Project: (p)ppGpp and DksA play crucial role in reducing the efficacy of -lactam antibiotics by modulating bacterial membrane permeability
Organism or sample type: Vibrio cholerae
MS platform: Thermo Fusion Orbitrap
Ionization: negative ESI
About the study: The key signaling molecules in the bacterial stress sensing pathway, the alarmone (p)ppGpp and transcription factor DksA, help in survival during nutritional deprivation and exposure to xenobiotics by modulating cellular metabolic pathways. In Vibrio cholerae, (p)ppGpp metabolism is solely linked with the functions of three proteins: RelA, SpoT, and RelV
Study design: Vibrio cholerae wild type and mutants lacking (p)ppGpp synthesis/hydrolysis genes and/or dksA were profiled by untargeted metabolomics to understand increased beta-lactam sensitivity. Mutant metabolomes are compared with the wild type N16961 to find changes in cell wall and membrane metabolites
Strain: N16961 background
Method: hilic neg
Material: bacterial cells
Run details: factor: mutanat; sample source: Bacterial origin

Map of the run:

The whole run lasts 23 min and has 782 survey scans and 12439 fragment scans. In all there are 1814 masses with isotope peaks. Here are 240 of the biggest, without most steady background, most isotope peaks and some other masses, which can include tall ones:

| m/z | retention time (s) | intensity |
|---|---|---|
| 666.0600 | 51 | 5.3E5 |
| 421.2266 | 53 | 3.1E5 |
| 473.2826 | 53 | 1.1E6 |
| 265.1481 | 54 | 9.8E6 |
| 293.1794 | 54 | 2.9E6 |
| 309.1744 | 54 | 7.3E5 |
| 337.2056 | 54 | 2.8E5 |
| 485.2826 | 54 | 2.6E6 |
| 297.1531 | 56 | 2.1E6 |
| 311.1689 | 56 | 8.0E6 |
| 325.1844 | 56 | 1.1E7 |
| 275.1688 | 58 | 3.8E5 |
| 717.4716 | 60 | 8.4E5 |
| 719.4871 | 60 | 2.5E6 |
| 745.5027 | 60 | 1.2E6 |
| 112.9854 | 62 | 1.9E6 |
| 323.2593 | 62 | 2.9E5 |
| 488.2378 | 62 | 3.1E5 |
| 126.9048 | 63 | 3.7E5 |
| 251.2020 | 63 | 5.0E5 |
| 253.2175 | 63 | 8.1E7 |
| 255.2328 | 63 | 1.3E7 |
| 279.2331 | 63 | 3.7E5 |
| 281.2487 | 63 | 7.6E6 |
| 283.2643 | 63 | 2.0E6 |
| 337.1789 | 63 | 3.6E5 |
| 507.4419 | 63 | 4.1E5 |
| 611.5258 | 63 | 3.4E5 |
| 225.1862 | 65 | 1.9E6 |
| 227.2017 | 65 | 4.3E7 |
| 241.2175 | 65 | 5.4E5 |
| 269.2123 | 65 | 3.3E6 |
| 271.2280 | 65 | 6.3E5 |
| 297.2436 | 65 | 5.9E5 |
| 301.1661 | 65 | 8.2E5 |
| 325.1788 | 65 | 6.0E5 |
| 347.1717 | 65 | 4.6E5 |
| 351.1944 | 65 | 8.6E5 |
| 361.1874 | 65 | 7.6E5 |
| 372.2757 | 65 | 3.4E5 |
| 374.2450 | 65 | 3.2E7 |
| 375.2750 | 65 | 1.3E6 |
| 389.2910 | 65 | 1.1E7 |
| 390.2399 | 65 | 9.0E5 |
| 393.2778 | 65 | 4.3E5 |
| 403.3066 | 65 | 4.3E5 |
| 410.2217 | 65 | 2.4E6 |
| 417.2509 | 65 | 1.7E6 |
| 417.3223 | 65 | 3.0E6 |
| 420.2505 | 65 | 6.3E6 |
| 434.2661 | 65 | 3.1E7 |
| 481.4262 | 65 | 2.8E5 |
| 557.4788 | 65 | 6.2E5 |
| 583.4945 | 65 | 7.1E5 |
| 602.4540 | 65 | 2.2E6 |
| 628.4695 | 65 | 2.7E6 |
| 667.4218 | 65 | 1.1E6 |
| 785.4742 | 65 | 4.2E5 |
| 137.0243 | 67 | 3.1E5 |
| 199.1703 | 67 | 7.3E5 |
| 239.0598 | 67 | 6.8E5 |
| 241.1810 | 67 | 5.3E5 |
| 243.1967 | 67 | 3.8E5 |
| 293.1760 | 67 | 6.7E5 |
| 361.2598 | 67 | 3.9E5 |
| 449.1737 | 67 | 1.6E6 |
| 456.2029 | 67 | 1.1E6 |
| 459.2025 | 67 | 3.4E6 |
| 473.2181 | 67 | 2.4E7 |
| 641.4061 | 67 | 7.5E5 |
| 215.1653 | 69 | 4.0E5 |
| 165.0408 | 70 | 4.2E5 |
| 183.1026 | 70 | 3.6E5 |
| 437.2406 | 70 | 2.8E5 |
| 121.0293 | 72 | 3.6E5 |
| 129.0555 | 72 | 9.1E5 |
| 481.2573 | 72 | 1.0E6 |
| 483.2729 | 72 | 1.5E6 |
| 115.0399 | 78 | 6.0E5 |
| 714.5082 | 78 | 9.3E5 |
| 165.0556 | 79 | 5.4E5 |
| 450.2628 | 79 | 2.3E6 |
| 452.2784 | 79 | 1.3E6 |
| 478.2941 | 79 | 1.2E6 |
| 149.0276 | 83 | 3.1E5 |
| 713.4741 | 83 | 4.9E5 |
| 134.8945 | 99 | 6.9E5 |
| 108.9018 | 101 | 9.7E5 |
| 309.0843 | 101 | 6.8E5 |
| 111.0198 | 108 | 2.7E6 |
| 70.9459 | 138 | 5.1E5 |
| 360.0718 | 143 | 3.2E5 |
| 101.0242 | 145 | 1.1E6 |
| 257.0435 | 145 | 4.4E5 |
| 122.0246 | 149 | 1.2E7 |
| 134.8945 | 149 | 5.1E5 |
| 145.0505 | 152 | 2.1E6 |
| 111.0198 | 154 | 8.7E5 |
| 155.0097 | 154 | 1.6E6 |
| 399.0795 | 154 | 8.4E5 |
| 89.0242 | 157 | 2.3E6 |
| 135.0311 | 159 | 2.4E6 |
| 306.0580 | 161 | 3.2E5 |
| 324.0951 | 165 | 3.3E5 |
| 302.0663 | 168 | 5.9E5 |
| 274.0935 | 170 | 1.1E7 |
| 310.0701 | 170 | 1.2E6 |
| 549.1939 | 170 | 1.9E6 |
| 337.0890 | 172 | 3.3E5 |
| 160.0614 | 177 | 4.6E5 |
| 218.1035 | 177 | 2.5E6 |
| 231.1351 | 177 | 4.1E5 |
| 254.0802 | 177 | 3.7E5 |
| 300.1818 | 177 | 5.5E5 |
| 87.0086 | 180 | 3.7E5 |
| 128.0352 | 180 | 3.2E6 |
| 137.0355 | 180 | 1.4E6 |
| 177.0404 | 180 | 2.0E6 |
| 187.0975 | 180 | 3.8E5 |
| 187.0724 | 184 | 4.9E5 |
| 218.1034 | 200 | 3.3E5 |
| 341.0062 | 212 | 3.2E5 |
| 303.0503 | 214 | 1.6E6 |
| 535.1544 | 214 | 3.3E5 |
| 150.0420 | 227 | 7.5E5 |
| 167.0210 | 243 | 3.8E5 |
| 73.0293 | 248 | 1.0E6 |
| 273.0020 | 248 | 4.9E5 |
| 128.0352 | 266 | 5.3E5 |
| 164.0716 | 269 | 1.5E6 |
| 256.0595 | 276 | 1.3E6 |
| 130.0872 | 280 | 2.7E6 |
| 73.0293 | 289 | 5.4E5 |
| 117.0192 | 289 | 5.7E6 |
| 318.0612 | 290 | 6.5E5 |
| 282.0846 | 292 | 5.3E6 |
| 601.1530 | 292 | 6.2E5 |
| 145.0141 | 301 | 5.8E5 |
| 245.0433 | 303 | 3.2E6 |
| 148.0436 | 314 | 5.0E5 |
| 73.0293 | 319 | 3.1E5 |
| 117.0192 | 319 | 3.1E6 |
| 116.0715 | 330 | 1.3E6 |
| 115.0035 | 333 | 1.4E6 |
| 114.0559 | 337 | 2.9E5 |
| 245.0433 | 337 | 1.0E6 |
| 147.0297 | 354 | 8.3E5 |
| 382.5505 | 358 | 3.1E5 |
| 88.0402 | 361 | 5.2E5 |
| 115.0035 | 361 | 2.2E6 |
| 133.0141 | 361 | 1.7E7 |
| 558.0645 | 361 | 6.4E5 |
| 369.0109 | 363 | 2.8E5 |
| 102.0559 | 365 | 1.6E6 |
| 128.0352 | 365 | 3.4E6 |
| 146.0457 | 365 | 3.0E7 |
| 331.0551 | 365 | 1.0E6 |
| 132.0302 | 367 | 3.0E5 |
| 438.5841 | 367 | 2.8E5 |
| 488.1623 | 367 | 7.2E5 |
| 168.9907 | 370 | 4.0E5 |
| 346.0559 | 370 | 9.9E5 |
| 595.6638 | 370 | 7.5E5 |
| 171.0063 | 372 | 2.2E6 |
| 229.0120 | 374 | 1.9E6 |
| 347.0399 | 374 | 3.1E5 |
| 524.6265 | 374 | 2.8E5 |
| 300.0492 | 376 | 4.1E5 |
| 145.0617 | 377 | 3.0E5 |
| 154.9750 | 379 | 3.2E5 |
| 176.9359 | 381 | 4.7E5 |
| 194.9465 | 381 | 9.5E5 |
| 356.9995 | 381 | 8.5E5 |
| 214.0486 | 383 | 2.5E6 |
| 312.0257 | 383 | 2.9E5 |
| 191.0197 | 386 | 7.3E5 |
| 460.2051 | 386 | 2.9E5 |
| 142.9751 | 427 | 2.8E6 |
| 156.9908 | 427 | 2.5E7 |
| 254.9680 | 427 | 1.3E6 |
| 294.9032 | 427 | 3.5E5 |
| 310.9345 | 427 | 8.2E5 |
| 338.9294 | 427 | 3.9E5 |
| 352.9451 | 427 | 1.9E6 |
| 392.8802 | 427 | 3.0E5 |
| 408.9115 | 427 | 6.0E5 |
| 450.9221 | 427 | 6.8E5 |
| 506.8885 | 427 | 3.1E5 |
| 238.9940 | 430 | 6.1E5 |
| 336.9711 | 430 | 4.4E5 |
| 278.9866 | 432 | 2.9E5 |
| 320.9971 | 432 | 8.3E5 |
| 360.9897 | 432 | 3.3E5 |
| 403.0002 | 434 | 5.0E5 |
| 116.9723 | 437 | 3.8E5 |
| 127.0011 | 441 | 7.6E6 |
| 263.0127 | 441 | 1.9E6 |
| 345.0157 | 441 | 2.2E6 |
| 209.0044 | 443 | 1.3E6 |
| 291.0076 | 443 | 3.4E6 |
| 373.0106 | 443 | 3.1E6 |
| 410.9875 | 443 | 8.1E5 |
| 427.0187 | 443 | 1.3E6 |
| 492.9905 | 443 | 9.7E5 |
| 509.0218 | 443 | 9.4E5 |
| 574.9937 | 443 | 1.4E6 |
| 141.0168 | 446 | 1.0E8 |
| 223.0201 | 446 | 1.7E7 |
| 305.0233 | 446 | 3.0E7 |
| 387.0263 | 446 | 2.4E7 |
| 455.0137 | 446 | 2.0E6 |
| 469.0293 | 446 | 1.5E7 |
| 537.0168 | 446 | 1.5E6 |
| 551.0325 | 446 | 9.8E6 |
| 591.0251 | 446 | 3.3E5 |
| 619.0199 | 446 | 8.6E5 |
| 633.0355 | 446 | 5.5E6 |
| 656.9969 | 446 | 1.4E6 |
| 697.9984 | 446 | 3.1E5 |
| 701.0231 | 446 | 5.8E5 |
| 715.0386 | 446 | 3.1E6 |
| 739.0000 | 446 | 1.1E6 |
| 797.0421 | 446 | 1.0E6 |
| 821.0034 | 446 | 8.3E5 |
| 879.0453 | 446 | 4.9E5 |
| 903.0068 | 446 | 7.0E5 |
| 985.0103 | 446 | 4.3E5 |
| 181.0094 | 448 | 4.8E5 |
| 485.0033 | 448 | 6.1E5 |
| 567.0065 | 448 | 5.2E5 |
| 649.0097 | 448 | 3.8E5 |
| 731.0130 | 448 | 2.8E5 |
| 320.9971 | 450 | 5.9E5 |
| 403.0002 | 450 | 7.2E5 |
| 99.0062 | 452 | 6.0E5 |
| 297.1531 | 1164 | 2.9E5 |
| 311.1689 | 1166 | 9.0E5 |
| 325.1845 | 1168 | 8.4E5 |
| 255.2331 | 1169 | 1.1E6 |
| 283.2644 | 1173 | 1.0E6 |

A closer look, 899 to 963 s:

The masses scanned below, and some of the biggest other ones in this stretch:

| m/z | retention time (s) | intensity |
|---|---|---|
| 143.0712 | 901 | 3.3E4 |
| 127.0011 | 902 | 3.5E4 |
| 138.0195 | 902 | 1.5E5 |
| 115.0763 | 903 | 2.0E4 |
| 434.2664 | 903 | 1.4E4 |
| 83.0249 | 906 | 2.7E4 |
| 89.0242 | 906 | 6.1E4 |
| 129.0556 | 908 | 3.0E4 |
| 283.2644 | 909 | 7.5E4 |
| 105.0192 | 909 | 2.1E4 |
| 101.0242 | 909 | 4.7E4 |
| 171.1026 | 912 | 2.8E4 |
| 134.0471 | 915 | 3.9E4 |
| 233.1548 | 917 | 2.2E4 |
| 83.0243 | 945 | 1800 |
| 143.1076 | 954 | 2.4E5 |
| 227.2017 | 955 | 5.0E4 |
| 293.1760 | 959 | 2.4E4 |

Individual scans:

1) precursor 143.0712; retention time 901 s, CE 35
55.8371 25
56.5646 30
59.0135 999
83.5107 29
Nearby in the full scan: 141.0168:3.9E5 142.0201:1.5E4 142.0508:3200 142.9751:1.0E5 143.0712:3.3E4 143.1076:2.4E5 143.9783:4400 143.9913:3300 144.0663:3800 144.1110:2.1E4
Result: Ion C7H11O3-, likely [M-H]- of C7H12O3; structure open. This scan alone may not settle the call. Confidence 0.82. The spectrum may be mixed.
Peak formulas, by exact mass:
  59.0135 C2H3O2-

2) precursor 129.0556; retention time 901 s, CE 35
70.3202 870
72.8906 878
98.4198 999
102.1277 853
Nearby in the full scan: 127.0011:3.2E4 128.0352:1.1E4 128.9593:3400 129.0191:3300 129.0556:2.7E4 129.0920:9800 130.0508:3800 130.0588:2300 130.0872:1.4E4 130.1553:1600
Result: Composition C6H9O3-; not identified further. This scan alone may not settle the call. Some main peaks are unassigned, so the spectrum may be mixed.

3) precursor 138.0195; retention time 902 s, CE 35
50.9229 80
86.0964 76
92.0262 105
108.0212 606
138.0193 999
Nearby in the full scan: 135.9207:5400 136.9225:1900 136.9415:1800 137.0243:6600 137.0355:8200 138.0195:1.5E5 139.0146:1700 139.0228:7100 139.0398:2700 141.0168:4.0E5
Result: Ion C6H4NO3-, likely [M-H]- of C6H5NO3; structure open.

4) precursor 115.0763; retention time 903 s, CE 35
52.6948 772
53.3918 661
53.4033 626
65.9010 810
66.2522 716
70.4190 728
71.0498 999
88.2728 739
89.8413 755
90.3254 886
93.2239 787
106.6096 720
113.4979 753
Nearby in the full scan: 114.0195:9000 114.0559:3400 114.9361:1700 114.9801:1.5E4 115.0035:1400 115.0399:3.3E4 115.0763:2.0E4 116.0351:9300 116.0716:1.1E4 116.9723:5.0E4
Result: Composition C6H11O2-; not identified further. This scan alone may not settle the call. Some main peaks are unassigned, so the spectrum may be mixed. The spectrum may be mixed.

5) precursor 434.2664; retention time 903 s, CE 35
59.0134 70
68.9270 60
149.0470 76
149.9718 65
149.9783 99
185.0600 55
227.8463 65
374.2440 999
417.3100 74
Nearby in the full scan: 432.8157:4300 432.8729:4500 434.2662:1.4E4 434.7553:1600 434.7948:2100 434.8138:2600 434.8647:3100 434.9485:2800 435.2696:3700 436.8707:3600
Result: Ion C23H36N3O5-, likely [M+CH3COO]- of C21H33N3O3; structure open. This scan alone may not settle the call. Confidence 0.73.
Peak formulas, by exact mass:
  374.2440 C21H32N3O3-
  185.0600 C12H9O2-
  59.0134 C2H3O2-
Possible structures for C21H33N3O3 [M+CH3COO]- (probability):
  CC(C)(C)C(=O)Nc1cc(NC(=O)C(C)(C)C)cc(NC(=O)C(C)(C)C)c1 35%
  N-[3,5-bis(3-methylbutanoylamino)phenyl]-3-methylbutanamide, CC(C)CC(=O)Nc1cc(NC(=O)CC(C)C)cc(NC(=O)CC(C)C)c1 3%
  none of these 62%

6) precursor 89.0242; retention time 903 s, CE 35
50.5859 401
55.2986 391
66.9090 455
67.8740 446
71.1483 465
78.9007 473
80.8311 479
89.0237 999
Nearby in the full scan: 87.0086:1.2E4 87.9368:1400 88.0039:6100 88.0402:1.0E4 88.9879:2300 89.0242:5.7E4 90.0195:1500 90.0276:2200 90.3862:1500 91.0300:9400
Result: Composition C3H5O3-; not identified further. Possibly formed in the source. Some main peaks are unassigned, so the spectrum may be mixed.

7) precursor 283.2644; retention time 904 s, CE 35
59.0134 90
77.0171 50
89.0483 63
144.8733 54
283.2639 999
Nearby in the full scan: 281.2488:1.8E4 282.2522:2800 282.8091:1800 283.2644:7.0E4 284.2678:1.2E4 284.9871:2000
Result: Composition C18H35O2-; not identified further.

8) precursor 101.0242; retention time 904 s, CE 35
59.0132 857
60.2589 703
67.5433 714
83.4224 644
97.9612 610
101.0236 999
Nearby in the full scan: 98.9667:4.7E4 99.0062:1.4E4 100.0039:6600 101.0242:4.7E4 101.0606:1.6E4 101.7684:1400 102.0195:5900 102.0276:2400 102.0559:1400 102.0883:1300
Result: Composition C4H5O3-; not identified further. This scan alone may not settle the call. Some main peaks are unassigned, so the spectrum may be mixed.

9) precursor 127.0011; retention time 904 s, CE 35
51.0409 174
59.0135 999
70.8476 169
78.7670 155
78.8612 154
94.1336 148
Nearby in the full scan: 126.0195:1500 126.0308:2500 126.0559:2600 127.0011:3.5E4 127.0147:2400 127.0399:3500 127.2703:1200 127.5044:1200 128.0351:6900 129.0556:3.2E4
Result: Ion C3H4NaO4-, likely [M+Na-2H]- of C3H6O4; structure open. This ion alone may not settle the call. Confidence 0.86.
Peak formulas, by exact mass:
  59.0135 C2H3O2-

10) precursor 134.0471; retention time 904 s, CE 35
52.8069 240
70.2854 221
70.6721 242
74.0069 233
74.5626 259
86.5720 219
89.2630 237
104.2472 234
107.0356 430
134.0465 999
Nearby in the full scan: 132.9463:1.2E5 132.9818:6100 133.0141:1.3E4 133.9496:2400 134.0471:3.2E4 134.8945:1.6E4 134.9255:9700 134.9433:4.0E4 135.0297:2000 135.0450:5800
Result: Composition C5H4N5-; not identified further. This scan alone may not settle the call. Some main peaks are unassigned, so the spectrum may be mixed.

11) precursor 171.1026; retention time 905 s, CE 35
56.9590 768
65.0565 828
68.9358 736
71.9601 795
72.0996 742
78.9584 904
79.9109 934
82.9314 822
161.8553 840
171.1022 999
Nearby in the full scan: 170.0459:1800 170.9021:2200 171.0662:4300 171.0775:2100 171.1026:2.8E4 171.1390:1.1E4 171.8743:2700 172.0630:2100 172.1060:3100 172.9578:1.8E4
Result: Composition C9H15O3-; not identified further. This scan alone may not settle the call. Some main peaks are unassigned, so the spectrum may be mixed.

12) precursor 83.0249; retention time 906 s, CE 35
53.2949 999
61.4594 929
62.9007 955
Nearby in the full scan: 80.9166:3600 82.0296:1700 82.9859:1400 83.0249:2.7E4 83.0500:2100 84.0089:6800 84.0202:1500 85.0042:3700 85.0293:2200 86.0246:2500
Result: Tentative composition C3H3N2O-. This scan alone may not settle the call. Some main peaks are unassigned, so the spectrum may be mixed.

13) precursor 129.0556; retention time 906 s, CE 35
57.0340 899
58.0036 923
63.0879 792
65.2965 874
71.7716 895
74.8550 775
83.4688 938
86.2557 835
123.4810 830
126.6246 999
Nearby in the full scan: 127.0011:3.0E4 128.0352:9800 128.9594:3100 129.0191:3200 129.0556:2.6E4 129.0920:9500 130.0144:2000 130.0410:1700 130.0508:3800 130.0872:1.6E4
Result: Composition C6H9O3-; not identified further. Some main peaks are unassigned, so the spectrum may be mixed.

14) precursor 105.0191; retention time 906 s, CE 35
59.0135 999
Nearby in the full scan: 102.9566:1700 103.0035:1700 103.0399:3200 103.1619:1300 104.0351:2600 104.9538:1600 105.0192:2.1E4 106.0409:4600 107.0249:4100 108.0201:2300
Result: Composition C3H5O4-; not identified further. This scan alone may not settle the call. Confidence 0.98.
Peak formulas, by exact mass:
  59.0135 C2H3O2-

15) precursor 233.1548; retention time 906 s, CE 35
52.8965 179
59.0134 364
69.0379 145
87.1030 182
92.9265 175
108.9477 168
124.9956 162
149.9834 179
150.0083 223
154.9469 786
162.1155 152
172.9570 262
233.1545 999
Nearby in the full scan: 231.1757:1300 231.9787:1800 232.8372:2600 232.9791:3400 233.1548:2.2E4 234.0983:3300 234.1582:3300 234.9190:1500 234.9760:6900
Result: Tentative composition C15H21O2-. Some main peaks are unassigned, so the spectrum may be mixed.

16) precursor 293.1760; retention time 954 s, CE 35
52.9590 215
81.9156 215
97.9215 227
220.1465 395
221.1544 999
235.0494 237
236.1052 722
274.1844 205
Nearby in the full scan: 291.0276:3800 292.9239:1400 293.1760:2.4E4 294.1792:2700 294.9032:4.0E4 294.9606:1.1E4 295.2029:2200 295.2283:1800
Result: Composition C17H25O4-; not identified further. Confidence 1.00.
Peak formulas, by exact mass:
  236.1052 C13H16O4-•
  221.1544 C14H21O2-
  220.1465 C14H20O2-•

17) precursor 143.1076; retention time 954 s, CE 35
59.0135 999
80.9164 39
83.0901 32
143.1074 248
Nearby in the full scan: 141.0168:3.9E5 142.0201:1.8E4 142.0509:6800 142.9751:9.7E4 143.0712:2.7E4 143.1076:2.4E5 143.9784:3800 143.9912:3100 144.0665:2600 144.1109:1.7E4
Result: Composition C8H15O2-; not identified further. Confidence 0.99.
Peak formulas, by exact mass:
  143.1074 C8H15O2- precursor
  59.0135 C2H3O2-

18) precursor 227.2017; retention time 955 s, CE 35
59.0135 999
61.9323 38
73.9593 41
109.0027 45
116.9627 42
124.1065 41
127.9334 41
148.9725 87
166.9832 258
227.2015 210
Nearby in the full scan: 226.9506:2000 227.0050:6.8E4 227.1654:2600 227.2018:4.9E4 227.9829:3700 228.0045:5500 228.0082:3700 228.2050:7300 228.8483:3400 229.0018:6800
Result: Ion C14H27O2-, likely [M-H]- of C14H28O2; structure open. Confidence 0.93.
Peak formulas, by exact mass:
  227.2015 C14H27O2- precursor
  59.0135 C2H3O2-
Possible structures for C14H28O2 [M-H]- (probability):
  Dodecyl acetate, CCCCCCCCCCCCOC(C)=O 11%
  Myristic acid, CCCCCCCCCCCCCC(=O)O 10%
  none of these 79%

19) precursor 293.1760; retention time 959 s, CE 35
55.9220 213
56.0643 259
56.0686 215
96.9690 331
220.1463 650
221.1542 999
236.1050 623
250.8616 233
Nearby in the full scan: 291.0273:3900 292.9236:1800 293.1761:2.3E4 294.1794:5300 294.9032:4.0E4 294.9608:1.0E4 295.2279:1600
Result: Composition C17H25O4-; not identified further. Confidence 1.00.
Peak formulas, by exact mass:
  236.1050 C13H16O4-•
  221.1542 C14H21O2-
  220.1463 C14H20O2-•

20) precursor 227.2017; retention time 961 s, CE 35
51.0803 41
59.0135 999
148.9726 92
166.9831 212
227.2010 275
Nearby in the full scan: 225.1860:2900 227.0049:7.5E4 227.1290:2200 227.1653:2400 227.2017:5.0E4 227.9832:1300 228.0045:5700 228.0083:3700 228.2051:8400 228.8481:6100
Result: Ion C14H27O2-, likely [M-H]- of C14H28O2; structure open. Confidence 0.94.
Peak formulas, by exact mass:
  227.2010 C14H27O2- precursor
  59.0135 C2H3O2-
Possible structures for C14H28O2 [M-H]- (probability):
  Dodecyl acetate, CCCCCCCCCCCCOC(C)=O 11%
  Myristic acid, CCCCCCCCCCCCCC(=O)O 10%
  none of these 79%

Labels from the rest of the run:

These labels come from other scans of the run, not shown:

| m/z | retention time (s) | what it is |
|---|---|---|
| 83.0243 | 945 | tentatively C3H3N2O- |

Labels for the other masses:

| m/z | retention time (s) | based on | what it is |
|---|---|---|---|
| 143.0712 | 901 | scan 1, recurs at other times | probably C7H12O3 [M-H]- (the spectrum may be mixed) (perhaps background, or a peak's tail) |
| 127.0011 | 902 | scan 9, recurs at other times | probably C3H6O4 [M+Na-2H]- (perhaps background, or a peak's tail) |
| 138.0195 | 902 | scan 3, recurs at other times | probably C6H5NO3 [M-H]- (perhaps background, or a peak's tail) |
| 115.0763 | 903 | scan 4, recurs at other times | probably C6H11O2- (the spectrum may be mixed) (perhaps background, or a peak's tail) |
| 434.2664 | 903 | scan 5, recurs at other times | probably C21H33N3O3 [M+CH3COO]- (perhaps background, or a peak's tail) |
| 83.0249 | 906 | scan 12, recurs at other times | tentatively C3H3N2O- (the spectrum may be mixed) (perhaps background, or a peak's tail) |
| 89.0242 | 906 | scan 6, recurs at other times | probably C3H5O3- (the spectrum may be mixed) (perhaps background, or a peak's tail) |
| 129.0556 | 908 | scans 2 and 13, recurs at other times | probably C6H9O3- (the spectrum may be mixed) (perhaps background, or a peak's tail) |
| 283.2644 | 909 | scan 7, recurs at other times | probably C18H35O2- (perhaps background, or a peak's tail) |
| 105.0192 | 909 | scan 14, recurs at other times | probably C3H5O4- (perhaps background, or a peak's tail) |
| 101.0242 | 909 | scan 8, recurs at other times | probably C4H5O3- (the spectrum may be mixed) (perhaps background, or a peak's tail) |
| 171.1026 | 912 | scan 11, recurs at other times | probably C9H15O3- (the spectrum may be mixed) (perhaps background, or a peak's tail) |
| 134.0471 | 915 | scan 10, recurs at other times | probably C5H4N5- (the spectrum may be mixed) (perhaps background, or a peak's tail) |
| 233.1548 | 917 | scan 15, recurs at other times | tentatively C15H21O2- (the spectrum may be mixed) (perhaps background, or a peak's tail) |
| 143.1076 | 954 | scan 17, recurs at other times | C8H15O2- (perhaps background, or a peak's tail) |
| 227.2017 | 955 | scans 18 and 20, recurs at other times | probably C14H28O2 [M-H]- (perhaps background, or a peak's tail) |
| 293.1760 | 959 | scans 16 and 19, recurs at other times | C17H25O4- (perhaps background, or a peak's tail) |